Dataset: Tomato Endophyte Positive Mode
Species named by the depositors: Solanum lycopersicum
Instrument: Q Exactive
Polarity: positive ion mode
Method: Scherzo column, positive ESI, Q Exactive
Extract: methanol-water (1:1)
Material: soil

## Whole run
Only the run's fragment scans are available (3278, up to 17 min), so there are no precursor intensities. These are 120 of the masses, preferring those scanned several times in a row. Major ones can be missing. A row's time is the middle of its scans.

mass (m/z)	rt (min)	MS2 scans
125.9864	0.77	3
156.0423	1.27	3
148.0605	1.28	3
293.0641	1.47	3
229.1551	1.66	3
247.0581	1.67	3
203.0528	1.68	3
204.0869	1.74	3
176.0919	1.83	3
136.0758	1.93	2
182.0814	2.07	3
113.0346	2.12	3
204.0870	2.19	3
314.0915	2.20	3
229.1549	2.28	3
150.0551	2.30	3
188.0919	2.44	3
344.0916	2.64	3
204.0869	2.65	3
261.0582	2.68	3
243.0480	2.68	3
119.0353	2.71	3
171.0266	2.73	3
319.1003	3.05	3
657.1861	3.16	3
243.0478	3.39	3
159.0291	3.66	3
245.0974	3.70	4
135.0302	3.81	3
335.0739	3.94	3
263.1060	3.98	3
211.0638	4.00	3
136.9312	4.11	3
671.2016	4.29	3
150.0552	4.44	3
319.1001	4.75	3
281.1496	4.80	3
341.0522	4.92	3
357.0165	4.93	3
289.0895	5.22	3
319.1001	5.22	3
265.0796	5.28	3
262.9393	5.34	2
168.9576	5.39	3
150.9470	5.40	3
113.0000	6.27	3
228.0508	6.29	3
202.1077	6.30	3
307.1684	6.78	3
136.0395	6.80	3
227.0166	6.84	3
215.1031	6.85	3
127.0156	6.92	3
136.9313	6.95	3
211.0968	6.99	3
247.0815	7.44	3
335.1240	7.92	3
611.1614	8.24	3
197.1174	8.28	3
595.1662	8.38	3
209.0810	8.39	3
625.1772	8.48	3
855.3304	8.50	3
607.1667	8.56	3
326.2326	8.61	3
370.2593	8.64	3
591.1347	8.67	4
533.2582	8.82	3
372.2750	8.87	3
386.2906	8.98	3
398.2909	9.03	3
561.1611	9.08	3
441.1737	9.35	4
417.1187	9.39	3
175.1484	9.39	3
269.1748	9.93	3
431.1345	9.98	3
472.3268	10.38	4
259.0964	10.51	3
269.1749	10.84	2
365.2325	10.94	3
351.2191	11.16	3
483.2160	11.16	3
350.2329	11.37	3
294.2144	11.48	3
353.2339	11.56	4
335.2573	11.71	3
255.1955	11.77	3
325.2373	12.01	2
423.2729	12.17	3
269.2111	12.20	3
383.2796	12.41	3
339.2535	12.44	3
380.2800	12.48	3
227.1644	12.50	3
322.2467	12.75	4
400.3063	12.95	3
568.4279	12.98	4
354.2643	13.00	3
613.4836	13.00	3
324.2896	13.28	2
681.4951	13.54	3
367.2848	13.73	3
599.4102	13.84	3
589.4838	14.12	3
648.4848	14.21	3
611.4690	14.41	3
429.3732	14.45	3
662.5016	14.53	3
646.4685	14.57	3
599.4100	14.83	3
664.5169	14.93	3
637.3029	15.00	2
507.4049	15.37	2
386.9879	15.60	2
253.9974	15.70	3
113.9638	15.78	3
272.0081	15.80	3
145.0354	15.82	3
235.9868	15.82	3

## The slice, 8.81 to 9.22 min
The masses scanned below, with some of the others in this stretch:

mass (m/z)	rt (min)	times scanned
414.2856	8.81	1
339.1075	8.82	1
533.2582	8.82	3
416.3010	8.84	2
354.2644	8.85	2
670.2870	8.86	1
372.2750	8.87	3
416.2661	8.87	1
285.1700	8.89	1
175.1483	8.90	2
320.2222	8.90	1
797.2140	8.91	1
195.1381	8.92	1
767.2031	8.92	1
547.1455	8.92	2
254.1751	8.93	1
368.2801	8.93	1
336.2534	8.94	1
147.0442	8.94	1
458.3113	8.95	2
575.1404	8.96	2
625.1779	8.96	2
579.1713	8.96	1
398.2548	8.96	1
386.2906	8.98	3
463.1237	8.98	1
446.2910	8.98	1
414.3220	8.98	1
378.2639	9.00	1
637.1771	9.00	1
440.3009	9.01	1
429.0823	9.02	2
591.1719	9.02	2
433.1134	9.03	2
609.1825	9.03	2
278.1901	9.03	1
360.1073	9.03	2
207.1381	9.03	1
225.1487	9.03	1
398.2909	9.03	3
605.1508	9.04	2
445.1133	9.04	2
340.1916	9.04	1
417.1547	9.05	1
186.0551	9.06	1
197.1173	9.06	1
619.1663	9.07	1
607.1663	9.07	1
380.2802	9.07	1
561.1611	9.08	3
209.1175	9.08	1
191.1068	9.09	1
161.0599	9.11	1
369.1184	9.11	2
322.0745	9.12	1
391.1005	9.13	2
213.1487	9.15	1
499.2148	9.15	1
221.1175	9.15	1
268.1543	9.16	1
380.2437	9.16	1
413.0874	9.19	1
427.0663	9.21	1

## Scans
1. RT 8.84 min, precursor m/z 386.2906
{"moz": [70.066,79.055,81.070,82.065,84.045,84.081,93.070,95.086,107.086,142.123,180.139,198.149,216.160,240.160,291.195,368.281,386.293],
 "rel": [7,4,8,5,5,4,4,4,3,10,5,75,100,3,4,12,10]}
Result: Likely formula C21H39NO5 ([M+H]+, ion C21H40NO5+). Confidence 0.92.

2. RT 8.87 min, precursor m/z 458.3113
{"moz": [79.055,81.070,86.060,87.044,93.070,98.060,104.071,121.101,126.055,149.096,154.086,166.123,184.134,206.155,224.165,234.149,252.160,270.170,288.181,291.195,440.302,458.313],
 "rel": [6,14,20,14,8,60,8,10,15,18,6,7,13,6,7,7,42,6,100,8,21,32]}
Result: Composition C24H44NO7+; not identified further. Confidence 0.95.

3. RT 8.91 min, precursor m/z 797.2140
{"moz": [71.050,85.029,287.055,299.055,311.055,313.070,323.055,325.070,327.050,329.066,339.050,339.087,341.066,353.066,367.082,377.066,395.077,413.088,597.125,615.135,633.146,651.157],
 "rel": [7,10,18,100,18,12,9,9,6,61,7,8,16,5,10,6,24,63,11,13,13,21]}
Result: Likely formula C35H40O21 ([M+H]+, ion C35H41O21+). Confidence 0.96. Class: Flavonoids.

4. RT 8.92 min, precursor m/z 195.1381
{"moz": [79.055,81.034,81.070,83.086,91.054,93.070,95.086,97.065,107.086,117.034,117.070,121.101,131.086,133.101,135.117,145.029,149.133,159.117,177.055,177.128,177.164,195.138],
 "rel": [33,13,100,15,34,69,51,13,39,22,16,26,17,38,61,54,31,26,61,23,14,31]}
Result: Composition C12H19O2+; not identified further. Confidence 1.00.

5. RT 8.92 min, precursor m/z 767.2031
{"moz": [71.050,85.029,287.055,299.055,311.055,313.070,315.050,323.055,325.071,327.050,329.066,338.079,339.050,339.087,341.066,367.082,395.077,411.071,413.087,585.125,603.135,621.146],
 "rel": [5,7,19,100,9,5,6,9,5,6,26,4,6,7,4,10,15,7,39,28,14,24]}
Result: Likely formula C34H38O20 ([M+H]+, ion C34H39O20+). Confidence 0.94.

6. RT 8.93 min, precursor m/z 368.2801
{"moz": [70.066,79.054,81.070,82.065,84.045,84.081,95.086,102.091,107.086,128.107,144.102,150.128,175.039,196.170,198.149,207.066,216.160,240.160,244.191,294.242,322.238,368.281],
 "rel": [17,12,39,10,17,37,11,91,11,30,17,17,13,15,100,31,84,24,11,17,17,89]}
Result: Comes out with scan 1, and together they fit one molecule, C21H39NO5, as [M+H]+ there and [M+H-H2O]+ here. That would make the ion C21H38NO4+.

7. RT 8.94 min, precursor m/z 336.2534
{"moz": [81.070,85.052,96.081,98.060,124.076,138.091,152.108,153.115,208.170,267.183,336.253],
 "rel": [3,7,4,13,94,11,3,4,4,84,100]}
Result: Composition C20H34NO3+; not identified further. Confidence 1.00.

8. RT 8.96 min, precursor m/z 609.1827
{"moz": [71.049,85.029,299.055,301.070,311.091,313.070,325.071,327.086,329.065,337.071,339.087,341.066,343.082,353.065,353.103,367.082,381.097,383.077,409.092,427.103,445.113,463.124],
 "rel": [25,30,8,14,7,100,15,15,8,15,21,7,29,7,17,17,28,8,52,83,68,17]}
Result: Tentatively COc1cc2oc(-c3ccc(O)c(O)c3)cc(=O)c2c(O)c1C1OC(CO)C(O)C(O)C1OC1OC(C)C(O)C(O)C1O or a related isomer (C28H32O15, [M+H]+). Confidence 0.51. Class: Flavonoids.

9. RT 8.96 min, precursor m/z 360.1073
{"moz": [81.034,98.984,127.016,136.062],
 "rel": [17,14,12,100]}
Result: Tentatively CCOP(=O)(O)OCC1OC(n2cnc3c(N)ncnc32)CC1O or a related isomer (C12H18N5O6P, [M+H]+). Confidence 0.51.
Structure candidates for C12H18N5O6P [M+H]+, most likely first: CCOP(=O)(O)OCC1OC(n2cnc3c(N)ncnc32)CC1O: 23% | CCOP(=O)(O)OC1CC(n2cnc3c(N)ncnc32)OC1CO: 15% | something else: 62%

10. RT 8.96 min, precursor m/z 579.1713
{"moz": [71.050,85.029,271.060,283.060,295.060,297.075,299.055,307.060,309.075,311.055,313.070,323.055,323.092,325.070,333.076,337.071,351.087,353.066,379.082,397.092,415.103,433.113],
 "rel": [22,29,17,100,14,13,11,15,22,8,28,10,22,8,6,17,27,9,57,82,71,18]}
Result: Tentatively isovitexin 2''-O-rhamnoside, CC1OC(OC2C(c3c(O)cc4oc(-c5ccc(O)cc5)cc(=O)c4c3O)OC(CO)C(O)C2O)C(O)C(O)C1O or a related isomer (C27H30O14, [M+H]+). Confidence 0.69.

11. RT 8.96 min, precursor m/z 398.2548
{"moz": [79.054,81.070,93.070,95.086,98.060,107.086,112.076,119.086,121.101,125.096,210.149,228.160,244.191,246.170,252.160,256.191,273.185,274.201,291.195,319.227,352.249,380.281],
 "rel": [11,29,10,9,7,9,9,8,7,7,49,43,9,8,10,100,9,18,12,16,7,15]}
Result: Ion formula probably C21H36NO6+. Confidence 0.85.

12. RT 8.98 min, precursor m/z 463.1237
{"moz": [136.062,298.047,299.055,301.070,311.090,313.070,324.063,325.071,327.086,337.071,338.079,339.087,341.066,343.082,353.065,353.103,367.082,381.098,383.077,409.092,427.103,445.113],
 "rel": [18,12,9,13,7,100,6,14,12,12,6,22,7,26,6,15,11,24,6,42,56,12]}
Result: Composition C22H23O11+; not identified further. Confidence 1.00.

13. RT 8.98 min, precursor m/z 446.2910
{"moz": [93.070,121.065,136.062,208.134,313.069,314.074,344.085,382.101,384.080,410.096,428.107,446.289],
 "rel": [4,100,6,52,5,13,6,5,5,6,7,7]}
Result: Ion formula probably C26H40NO5+. This ion alone may not settle the call. Confidence 0.51.

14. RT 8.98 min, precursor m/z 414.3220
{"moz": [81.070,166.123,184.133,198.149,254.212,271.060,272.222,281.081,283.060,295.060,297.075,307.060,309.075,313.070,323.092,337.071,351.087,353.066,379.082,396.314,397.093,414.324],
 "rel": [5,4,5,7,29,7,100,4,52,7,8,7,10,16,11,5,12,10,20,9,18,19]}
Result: Ion formula probably C23H44NO5+.

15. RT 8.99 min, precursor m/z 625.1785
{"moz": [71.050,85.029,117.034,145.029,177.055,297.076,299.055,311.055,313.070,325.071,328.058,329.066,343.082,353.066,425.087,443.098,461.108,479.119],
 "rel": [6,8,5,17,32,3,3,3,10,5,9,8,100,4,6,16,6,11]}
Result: Composition C28H33O16+; not identified further. Confidence 1.00. Class: Flavonoids.

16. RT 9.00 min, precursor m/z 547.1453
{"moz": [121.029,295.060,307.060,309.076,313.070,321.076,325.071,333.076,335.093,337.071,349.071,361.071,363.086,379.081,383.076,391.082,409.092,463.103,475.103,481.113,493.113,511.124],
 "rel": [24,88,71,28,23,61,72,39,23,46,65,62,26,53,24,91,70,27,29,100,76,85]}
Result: Composition C26H27O13+; not identified further. Confidence 1.00.
Structure candidates for C26H28O14 [M+H-H2O]+, most likely first: Schaftoside, O=c1cc(-c2ccc(O)cc2)oc2c(C3OCC(O)C(O)C3O)c(O)c(C3OC(CO)C(O)C(O)C3O)c(O)c12: 15% | Isoschaftoside, O=c1cc(-c2ccc(O)cc2)oc2c(C3OC(CO)C(O)C(O)C3O)c(O)c(C3OCC(O)C(O)C3O)c(O)c12: 6% | Apigenin 6-C-glucoside 8-C-arabinoside, O=c1cc(-c2ccc(O)cc2)oc2c(C3OC(CO)C(O)C3O)c(O)c(C3OC(CO)C(O)C(O)C3O)c(O)c12: 4% | something else: 75%

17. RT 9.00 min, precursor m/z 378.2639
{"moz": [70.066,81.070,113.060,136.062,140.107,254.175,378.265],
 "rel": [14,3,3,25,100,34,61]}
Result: Composition C22H36NO4+; not identified further. Confidence 0.99.

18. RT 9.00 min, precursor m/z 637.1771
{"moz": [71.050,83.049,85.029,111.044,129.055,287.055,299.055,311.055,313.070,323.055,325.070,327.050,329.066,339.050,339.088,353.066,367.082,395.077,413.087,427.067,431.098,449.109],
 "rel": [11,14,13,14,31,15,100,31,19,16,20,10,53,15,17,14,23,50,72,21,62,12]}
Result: Likely formula C29H32O16 ([M+H]+, ion C29H33O16+). Confidence 0.98.

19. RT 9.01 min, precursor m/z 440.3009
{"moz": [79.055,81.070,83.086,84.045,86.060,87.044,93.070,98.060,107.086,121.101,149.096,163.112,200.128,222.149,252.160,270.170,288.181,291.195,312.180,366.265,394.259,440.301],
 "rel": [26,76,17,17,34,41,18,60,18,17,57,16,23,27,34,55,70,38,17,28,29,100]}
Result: Composition C24H42NO6+; not identified further. Confidence 0.96.

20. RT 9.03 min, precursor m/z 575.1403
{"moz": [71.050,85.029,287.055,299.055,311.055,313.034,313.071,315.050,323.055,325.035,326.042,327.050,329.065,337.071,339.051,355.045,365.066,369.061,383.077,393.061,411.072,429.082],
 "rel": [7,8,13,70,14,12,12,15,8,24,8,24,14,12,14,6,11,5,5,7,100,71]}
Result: Likely formula C27H26O14 ([M+H]+, ion C27H27O14+). Confidence 0.98. Class: Flavonoids.

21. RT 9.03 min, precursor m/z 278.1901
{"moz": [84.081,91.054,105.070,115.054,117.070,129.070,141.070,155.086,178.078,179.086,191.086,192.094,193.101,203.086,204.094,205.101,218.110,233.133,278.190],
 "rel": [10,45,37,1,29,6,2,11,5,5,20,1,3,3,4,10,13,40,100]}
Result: [M+H]+, C20H23N, CN(C)CCC=C1c2ccccc2CCc2ccccc21, Amitriptyline [level 2]

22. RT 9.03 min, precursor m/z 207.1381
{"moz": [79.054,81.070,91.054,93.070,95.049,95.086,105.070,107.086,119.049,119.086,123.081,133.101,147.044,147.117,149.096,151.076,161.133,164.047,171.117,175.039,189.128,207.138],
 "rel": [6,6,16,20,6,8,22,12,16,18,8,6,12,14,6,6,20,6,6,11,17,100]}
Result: Composition C13H19O2+; not identified further. Confidence 1.00.

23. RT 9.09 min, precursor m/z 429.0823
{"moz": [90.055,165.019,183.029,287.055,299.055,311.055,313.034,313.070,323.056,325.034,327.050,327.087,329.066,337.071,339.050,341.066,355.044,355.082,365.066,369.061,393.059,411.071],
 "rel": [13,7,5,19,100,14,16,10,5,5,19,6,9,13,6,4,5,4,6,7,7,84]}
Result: Composition C21H17O10+; not identified further. Confidence 1.00.

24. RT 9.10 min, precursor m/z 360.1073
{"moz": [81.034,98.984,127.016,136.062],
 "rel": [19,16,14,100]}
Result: Tentatively CCOP(=O)(O)OCC1OC(n2cnc3c(N)ncnc32)CC1O or a related isomer (C12H18N5O6P, [M+H]+). Confidence 0.51.
Structure candidates for C12H18N5O6P [M+H]+, most likely first: CCOP(=O)(O)OCC1OC(n2cnc3c(N)ncnc32)CC1O: 23% | CCOP(=O)(O)OC1CC(n2cnc3c(N)ncnc32)OC1CO: 15% | something else: 62%

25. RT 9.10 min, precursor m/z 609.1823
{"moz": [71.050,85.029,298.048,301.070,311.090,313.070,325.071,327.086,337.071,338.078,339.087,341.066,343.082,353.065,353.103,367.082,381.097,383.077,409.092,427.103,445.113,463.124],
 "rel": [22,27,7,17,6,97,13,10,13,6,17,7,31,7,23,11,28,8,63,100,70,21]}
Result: Tentatively COc1cc2oc(-c3ccc(O)c(O)c3)cc(=O)c2c(O)c1C1OC(CO)C(O)C(O)C1OC1OC(C)C(O)C(O)C1O or a related isomer (C28H32O15, [M+H]+). Confidence 0.51.

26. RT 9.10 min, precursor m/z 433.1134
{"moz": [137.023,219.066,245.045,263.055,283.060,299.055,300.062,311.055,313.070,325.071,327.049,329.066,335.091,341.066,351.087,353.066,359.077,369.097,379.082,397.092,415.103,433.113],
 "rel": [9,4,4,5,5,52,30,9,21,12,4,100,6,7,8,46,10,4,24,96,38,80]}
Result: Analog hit: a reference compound | O=C1c2c(O)cc(O)cc2OC(c2ccc(O)c(OC3OC(CO)C(O)C(O)C3O)c2)C1O | [M+H-H2O]+ | delta -15.9949 | -O. Ion formula C21H21O10+. The link is tentative.

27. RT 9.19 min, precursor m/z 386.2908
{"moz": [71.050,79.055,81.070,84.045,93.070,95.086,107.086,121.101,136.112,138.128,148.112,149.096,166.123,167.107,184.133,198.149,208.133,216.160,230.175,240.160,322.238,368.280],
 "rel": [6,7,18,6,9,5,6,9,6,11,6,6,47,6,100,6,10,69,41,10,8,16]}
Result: Likely formula C21H39NO5 ([M+H]+, ion C21H40NO5+). Confidence 0.96.

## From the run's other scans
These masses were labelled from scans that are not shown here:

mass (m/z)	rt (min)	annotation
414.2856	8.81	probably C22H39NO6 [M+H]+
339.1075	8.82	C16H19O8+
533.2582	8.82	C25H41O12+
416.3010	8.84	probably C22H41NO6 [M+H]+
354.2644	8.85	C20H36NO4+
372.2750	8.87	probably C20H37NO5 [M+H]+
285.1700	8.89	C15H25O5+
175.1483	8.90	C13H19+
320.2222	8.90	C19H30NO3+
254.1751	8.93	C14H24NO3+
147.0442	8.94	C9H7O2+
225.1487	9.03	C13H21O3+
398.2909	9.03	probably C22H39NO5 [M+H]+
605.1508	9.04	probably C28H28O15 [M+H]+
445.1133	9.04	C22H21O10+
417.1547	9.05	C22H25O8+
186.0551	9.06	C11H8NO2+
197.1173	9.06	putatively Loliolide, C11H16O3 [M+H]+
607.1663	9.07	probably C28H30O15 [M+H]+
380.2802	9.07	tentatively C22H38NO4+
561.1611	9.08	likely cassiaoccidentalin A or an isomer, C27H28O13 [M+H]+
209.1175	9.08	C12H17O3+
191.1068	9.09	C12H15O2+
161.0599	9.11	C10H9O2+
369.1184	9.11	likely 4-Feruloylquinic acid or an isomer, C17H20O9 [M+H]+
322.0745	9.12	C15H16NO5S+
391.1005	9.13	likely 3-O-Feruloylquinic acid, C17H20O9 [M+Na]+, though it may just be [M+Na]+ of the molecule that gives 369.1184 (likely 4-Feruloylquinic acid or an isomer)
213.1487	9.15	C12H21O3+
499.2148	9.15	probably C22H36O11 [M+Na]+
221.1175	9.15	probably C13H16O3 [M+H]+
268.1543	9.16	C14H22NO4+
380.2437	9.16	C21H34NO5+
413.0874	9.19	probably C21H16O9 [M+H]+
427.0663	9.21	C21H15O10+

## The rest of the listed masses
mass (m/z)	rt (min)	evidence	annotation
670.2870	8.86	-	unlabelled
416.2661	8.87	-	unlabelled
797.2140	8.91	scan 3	probably C35H40O21 [M+H]+
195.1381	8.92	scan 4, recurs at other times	C12H19O2+ (perhaps background, or a peak's tail)
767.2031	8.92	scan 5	probably C34H38O20 [M+H]+
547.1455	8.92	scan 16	C26H27O13+
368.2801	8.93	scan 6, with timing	probably [M+H-H2O]+ of the molecule that gives 386.2906 (C21H39NO5)
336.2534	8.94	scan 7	C20H34NO3+
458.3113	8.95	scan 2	C24H44NO7+
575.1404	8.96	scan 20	probably C27H26O14 [M+H]+
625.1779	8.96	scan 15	C28H33O16+
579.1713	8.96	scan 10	tentatively isovitexin 2''-O-rhamnoside or an isomer, C27H30O14 [M+H]+
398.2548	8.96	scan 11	tentatively C21H36NO6+
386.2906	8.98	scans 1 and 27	probably C21H39NO5 [M+H]+
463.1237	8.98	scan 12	C22H23O11+
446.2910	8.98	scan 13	tentatively C26H40NO5+
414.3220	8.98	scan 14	tentatively C23H44NO5+
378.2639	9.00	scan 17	C22H36NO4+
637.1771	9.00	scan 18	probably C29H32O16 [M+H]+
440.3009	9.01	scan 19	C24H42NO6+
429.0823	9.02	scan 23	C21H17O10+
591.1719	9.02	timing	probably [M+H-H2O]+ of the molecule that gives 609.1825 (C28H32O15)
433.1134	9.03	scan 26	C21H21O10+
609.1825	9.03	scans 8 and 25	tentatively COc1cc2oc(-c3ccc(O)c(O)c3)cc(=O)c2c(O)c1C1OC(CO)C(O)C(O)C1OC1OC(C)C(O)C(O)C1O or an isomer, C28H32O15 [M+H]+
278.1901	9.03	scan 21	putatively Amitriptyline, C20H23N [M+H]+
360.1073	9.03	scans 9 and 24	tentatively CCOP(=O)(O)OCC1OC(n2cnc3c(N)ncnc32)CC1O or an isomer, C12H18N5O6P [M+H]+
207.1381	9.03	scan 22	C13H19O2+
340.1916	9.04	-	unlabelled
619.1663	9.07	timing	probably [M+H-H2O]+ of the molecule that gives 637.1771 (C29H32O16)

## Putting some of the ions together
- At 8.98 min, 2 masses probably come from one molecule, C21H39NO5: 386.2906 [M+H]+ and 368.2801 [M+H-H2O]+.
- At 9.00 min, 2 masses probably come from one molecule, C29H32O16: 637.1771 [M+H]+ and 619.1663 [M+H-H2O]+.
- At 9.03 min, 2 masses probably come from one molecule, tentatively COc1cc2oc(-c3ccc(O)c(O)c3)cc(=O)c2c(O)c1C1OC(CO)C(O)C(O)C1OC1OC(C)C(O)C(O)C1O or an isomer (C28H32O15): 609.1825 [M+H]+ and 591.1719 [M+H-H2O]+.